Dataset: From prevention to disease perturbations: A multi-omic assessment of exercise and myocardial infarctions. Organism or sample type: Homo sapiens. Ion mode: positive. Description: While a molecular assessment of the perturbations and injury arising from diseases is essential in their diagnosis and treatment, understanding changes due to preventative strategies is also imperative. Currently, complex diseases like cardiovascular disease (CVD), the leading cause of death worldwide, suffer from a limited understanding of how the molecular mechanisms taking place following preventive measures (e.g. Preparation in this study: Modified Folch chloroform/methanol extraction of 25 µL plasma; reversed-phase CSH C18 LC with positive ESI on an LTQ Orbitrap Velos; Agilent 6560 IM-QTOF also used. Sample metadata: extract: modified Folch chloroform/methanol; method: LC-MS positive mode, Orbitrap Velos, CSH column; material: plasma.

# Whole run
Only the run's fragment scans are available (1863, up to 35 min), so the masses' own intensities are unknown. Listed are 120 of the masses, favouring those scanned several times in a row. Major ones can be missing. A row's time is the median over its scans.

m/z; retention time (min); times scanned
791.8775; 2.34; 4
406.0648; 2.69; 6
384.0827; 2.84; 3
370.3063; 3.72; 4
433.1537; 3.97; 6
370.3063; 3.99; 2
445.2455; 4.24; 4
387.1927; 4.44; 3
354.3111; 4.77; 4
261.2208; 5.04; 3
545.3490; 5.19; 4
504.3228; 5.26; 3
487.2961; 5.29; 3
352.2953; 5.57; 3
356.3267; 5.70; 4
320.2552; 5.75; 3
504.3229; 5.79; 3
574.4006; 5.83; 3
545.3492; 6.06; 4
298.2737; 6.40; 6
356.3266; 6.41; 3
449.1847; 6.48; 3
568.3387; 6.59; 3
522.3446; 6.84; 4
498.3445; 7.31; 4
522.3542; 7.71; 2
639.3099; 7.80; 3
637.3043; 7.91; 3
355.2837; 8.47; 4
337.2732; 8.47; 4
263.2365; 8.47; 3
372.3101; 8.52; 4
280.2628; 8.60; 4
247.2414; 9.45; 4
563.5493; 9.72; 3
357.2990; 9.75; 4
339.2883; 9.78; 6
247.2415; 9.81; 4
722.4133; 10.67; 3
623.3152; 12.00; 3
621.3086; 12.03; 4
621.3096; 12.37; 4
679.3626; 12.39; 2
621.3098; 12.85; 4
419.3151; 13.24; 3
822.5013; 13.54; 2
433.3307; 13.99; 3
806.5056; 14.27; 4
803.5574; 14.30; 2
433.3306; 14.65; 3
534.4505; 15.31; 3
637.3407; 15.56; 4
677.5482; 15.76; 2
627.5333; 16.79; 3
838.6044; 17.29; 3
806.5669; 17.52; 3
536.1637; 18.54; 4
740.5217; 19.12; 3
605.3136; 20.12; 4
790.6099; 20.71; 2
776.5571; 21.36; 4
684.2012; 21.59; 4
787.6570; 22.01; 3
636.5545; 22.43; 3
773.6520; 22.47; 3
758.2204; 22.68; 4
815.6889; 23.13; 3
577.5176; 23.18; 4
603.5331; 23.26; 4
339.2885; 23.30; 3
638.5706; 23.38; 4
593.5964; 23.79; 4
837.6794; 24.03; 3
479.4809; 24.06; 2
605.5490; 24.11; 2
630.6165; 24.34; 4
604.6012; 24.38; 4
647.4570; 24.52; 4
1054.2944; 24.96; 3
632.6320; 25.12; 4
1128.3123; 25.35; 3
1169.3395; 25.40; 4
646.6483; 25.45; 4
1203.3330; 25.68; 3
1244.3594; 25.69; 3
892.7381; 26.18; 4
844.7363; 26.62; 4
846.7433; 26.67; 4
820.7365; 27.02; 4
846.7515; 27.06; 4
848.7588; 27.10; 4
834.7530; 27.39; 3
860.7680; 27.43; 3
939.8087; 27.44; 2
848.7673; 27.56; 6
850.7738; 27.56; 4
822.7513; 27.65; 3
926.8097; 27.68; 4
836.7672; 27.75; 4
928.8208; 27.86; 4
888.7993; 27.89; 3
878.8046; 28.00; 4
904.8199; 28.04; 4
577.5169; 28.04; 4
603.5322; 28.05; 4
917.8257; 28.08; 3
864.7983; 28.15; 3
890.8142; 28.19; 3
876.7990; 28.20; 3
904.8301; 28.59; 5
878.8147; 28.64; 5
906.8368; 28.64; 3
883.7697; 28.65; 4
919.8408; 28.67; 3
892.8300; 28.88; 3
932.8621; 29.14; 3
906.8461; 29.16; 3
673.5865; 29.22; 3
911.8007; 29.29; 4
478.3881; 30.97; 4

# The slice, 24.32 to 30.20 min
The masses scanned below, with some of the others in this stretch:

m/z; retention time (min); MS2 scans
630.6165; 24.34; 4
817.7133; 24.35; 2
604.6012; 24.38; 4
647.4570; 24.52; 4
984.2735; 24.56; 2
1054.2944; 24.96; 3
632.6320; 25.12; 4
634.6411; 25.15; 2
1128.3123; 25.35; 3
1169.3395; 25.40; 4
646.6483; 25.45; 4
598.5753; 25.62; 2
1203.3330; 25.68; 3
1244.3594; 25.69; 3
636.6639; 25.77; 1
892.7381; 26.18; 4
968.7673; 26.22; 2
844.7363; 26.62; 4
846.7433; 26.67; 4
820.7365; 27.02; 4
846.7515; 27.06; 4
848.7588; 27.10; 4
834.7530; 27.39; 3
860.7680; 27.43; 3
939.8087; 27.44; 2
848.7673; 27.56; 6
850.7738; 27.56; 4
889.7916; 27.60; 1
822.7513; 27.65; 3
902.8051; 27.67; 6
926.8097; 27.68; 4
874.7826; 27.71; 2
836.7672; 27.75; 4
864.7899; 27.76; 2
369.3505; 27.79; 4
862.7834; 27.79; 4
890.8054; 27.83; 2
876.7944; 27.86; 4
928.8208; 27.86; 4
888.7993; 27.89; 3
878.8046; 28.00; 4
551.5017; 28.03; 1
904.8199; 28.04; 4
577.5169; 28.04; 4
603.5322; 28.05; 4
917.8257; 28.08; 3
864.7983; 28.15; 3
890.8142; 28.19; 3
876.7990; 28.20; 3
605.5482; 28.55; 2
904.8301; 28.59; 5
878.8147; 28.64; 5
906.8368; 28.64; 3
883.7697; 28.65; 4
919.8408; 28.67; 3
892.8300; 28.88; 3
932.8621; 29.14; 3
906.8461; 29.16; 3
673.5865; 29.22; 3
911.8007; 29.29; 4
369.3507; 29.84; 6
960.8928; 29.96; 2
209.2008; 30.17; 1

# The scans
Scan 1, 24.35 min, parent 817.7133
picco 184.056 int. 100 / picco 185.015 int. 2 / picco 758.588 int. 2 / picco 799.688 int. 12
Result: Best ion formula, uncertain: C47H98N2O6P+. A better scan would help confirm this. Some main peaks are unassigned, so the spectrum may be mixed.

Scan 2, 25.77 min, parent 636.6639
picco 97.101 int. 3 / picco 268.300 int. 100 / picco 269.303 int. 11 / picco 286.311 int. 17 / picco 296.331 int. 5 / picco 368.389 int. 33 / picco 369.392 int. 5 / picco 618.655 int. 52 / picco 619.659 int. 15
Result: Tentatively N-[(2S,3R)-3-hydroxyoctadecan-2-yl]tetracosanamide, CCCCCCCCCCCCCCCCCCCCCCCC(=O)NC(C)C(O)CCCCCCCCCCCCCCC or a related isomer (C42H85NO2, [M+H]+).
Peak formulas, by exact mass:
- 268.300 C18H38N+
- 286.311 C18H40NO+
- 296.331 C20H42N+
- 368.389 C24H50NO+
- 618.655 C42H84NO+ (loss of H2O)

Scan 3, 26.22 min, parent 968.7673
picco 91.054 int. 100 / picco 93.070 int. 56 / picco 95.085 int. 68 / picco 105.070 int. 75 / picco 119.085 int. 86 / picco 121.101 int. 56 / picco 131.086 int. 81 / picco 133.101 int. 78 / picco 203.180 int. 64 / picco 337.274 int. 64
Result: Level 3: TG 60:12 | C63H98O6 | [M+NH4]+.
Peak formulas, by exact mass:
- 91.054 C7H7+
- 93.070 C7H9+
- 95.085 C7H11+
- 105.070 C8H9+
- 119.085 C9H11+
- 121.101 C9H13+
- 131.086 C10H11+
- 133.101 C10H13+
- 203.180 C15H23+
- 337.274 C21H37O3+

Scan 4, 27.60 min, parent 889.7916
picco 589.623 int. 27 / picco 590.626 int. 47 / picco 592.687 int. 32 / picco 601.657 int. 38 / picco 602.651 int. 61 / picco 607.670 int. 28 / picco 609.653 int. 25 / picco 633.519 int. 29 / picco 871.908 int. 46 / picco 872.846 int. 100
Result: Best ion formula, uncertain: C55H105N2O6+. This ion alone may not settle the call.

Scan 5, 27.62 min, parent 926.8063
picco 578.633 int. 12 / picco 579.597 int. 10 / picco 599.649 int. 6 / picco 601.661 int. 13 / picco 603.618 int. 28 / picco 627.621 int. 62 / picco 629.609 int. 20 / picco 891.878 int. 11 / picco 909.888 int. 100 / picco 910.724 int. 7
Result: Best ion formula, uncertain: C59H106NO6+. The selected precursor is its M+2 isotope peak.

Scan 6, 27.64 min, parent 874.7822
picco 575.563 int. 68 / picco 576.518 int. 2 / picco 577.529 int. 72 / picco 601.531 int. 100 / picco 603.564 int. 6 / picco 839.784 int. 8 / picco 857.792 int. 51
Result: Best ion formula, uncertain: C55H104NO6+. A better scan would help confirm this.

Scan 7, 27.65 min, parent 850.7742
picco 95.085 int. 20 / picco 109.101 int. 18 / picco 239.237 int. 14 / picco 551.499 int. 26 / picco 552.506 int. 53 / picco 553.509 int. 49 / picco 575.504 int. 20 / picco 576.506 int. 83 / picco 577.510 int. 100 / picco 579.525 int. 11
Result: Ion formula C53H102NO6+; adduct and structure open. The selected precursor is its M+2 isotope peak.

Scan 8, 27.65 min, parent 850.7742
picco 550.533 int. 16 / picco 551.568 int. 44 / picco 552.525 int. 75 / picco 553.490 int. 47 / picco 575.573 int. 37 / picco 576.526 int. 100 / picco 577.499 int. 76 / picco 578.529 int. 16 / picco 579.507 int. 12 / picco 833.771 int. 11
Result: Best ion formula, uncertain: C53H102NO6+. The selected precursor is its M+2 isotope peak.

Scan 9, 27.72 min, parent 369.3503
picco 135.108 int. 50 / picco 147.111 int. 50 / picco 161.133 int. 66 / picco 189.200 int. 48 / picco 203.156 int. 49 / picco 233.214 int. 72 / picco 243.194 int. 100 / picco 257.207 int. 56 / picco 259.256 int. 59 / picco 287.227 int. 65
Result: Best ion formula, uncertain: C27H45+. A better scan would help confirm this. Some main peaks are unassigned, so the spectrum may be mixed.

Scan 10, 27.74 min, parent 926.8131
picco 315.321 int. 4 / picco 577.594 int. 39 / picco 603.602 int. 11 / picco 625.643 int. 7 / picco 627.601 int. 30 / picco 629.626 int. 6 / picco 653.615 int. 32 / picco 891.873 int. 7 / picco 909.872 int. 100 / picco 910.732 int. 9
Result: Ion formula C59H108NO6+; adduct and structure open. A better scan would help confirm this.

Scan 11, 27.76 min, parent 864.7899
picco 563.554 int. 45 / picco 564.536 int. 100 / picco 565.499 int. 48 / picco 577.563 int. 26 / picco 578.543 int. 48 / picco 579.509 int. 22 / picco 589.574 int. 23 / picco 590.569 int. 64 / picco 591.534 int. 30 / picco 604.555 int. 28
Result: Best ion formula, uncertain: C54H104NO6+. The selected precursor is its M+2 isotope peak.

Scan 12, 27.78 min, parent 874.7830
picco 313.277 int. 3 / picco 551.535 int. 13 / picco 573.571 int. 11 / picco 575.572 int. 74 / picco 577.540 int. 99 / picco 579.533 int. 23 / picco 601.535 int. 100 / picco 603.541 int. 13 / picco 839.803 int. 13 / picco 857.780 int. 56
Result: Best ion formula, uncertain: C55H104NO6+. A better scan would help confirm this.

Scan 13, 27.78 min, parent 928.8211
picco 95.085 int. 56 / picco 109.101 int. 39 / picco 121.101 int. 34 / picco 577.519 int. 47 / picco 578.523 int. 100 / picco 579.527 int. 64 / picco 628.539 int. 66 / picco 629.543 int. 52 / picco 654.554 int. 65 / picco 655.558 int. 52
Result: Ion formula C59H108NO6+; adduct and structure open. The selected precursor is its M+2 isotope peak.

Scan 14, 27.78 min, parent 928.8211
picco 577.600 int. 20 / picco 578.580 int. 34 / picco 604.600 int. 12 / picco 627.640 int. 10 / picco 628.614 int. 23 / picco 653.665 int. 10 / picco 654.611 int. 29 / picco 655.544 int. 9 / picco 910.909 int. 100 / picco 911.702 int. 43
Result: Best ion formula, uncertain: C59H108NO6+. The selected precursor is its M+2 isotope peak.

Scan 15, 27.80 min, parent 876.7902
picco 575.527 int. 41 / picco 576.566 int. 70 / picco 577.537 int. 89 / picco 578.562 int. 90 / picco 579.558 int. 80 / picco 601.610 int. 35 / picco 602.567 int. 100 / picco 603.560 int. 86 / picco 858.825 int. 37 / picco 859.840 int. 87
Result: Best ion formula, uncertain: C55H104NO6+. The selected precursor is its M+2 isotope peak.

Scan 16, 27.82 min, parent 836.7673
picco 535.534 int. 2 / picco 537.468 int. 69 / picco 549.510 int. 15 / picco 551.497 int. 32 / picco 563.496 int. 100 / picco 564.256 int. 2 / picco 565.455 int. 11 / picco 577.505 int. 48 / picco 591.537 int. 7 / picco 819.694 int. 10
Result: Ion formula C52H102NO6+; adduct and structure open. A better scan would help confirm this.

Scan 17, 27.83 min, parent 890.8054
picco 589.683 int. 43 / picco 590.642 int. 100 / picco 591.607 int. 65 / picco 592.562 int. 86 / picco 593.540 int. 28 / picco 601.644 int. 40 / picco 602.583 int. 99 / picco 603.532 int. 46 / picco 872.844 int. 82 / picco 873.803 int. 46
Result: Best ion formula, uncertain: C56H106NO6+. The selected precursor is its M+2 isotope peak.

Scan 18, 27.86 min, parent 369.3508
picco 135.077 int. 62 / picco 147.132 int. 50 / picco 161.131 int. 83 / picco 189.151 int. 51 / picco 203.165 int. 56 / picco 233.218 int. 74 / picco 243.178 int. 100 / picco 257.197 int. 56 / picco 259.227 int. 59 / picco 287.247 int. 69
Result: Best ion formula, uncertain: C27H45+. A better scan would help confirm this. Some main peaks are unassigned, so the spectrum may be mixed.

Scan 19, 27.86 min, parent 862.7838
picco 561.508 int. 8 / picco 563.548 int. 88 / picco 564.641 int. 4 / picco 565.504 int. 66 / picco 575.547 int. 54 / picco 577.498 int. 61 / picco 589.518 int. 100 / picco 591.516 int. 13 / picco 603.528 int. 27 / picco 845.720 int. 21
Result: Best ion formula, uncertain: C54H104NO6+.

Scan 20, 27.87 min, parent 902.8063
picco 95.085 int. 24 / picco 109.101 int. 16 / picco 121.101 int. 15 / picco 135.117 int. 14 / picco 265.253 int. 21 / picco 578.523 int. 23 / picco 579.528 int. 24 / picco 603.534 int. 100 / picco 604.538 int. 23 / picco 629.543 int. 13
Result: Best ion formula, uncertain: C57H106NO6+.

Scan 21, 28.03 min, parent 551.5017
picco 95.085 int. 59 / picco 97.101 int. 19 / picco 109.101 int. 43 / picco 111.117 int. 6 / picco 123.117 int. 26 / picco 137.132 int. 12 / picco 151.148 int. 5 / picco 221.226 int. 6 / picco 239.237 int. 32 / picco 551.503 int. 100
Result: Ion formula C35H67O4+; adduct and structure open. Class: Glycerolipids.
Peak formulas, by exact mass:
- 95.085 C7H11+
- 97.101 C7H13+
- 109.101 C8H13+
- 111.117 C8H15+
- 123.117 C9H15+
- 137.132 C10H17+
- 151.148 C11H19+
- 221.226 C16H29+
- 239.237 C16H31O+
- 551.503 precursor

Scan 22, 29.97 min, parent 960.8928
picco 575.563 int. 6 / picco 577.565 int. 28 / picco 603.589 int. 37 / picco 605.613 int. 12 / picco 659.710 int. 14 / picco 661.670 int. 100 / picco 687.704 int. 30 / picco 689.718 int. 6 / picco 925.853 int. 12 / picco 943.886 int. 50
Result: Best ion formula, uncertain: C61H118NO6+.

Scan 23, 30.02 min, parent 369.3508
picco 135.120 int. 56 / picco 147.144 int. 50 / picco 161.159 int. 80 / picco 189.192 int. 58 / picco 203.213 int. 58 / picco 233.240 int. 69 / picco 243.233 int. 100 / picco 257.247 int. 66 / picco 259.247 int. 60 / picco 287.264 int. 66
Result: Best ion formula, uncertain: C27H45+. A better scan would help confirm this. Some main peaks are unassigned, so the spectrum may be mixed.

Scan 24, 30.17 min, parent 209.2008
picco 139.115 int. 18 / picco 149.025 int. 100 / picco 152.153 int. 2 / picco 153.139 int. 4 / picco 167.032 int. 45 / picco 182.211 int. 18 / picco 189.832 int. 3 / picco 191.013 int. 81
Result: Ion formula C13H25N2+; adduct and structure open. A better scan would help confirm this. Some main peaks are unassigned, so the spectrum may be mixed.

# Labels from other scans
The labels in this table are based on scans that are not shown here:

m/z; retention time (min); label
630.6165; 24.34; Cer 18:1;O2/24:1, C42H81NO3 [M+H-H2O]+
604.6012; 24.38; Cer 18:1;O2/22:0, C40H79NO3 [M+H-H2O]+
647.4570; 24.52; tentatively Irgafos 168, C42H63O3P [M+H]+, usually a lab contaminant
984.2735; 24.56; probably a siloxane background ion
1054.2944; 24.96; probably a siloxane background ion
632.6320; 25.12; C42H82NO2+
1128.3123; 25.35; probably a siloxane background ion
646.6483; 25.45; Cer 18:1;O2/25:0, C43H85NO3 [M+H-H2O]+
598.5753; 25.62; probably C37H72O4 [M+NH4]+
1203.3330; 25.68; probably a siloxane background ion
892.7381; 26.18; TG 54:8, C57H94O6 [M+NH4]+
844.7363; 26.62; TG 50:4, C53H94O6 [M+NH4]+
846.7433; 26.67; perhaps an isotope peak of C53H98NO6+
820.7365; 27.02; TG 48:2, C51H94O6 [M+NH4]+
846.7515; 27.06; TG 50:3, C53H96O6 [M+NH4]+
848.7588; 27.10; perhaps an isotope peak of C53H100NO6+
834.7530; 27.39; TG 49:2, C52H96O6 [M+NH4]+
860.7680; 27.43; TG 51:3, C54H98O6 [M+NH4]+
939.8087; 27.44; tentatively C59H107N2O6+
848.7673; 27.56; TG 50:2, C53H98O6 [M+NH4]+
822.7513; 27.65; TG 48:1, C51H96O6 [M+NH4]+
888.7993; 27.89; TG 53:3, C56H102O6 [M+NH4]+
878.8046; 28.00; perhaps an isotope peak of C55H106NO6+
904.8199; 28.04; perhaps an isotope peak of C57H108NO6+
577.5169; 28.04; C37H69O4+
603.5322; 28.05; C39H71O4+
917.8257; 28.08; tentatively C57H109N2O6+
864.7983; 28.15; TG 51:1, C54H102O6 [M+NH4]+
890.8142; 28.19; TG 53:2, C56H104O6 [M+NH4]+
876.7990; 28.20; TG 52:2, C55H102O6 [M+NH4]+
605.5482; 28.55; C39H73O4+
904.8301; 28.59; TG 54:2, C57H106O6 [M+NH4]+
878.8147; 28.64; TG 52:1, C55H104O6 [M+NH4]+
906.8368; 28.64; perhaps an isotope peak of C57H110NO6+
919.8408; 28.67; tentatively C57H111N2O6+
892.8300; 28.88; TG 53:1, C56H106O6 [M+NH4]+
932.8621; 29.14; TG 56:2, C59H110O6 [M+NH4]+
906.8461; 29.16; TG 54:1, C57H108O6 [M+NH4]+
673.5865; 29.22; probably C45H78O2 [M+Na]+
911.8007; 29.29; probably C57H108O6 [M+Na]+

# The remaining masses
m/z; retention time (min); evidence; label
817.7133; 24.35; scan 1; tentatively C47H98N2O6P+ (the spectrum may be mixed)
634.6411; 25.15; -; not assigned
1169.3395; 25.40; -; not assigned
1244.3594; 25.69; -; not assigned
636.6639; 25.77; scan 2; tentatively N-[(2S,3R)-3-hydroxyoctadecan-2-yl]tetracosanamide or an isomer, C42H85NO2 [M+H]+
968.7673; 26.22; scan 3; TG 60:12, C63H98O6 [M+NH4]+
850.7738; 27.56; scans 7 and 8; perhaps an isotope peak of C53H102NO6+
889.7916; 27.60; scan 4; tentatively C55H105N2O6+
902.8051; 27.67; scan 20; perhaps an isotope peak of C57H106NO6+
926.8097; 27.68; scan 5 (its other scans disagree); perhaps an isotope peak of C59H106NO6+
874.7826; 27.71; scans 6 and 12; tentatively C55H104NO6+
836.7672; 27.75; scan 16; probably C52H102NO6+
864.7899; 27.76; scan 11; perhaps an isotope peak of C54H104NO6+
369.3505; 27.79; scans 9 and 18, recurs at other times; tentatively C27H45+ (the spectrum may be mixed) (perhaps background, or a peak's tail)
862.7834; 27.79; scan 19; tentatively C54H104NO6+
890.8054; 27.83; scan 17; perhaps an isotope peak of C56H106NO6+
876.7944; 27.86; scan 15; perhaps an isotope peak of C55H104NO6+
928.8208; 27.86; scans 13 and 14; perhaps an isotope peak of C59H108NO6+
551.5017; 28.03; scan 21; C35H67O4+
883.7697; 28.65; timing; probably [M+Na]+ of the molecule that gives 878.8147 (TG 52:1)
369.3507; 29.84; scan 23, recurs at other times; tentatively C27H45+ (the spectrum may be mixed) (perhaps background, or a peak's tail)
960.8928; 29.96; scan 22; tentatively C61H118NO6+
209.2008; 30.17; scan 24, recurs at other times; probably C13H25N2+ (the spectrum may be mixed) (perhaps background, or a peak's tail)

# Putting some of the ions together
- At 28.64 min, 2 masses probably come from one molecule, TG 52:1 (C55H104O6): 878.8147 [M+NH4]+ and 883.7697 [M+Na]+.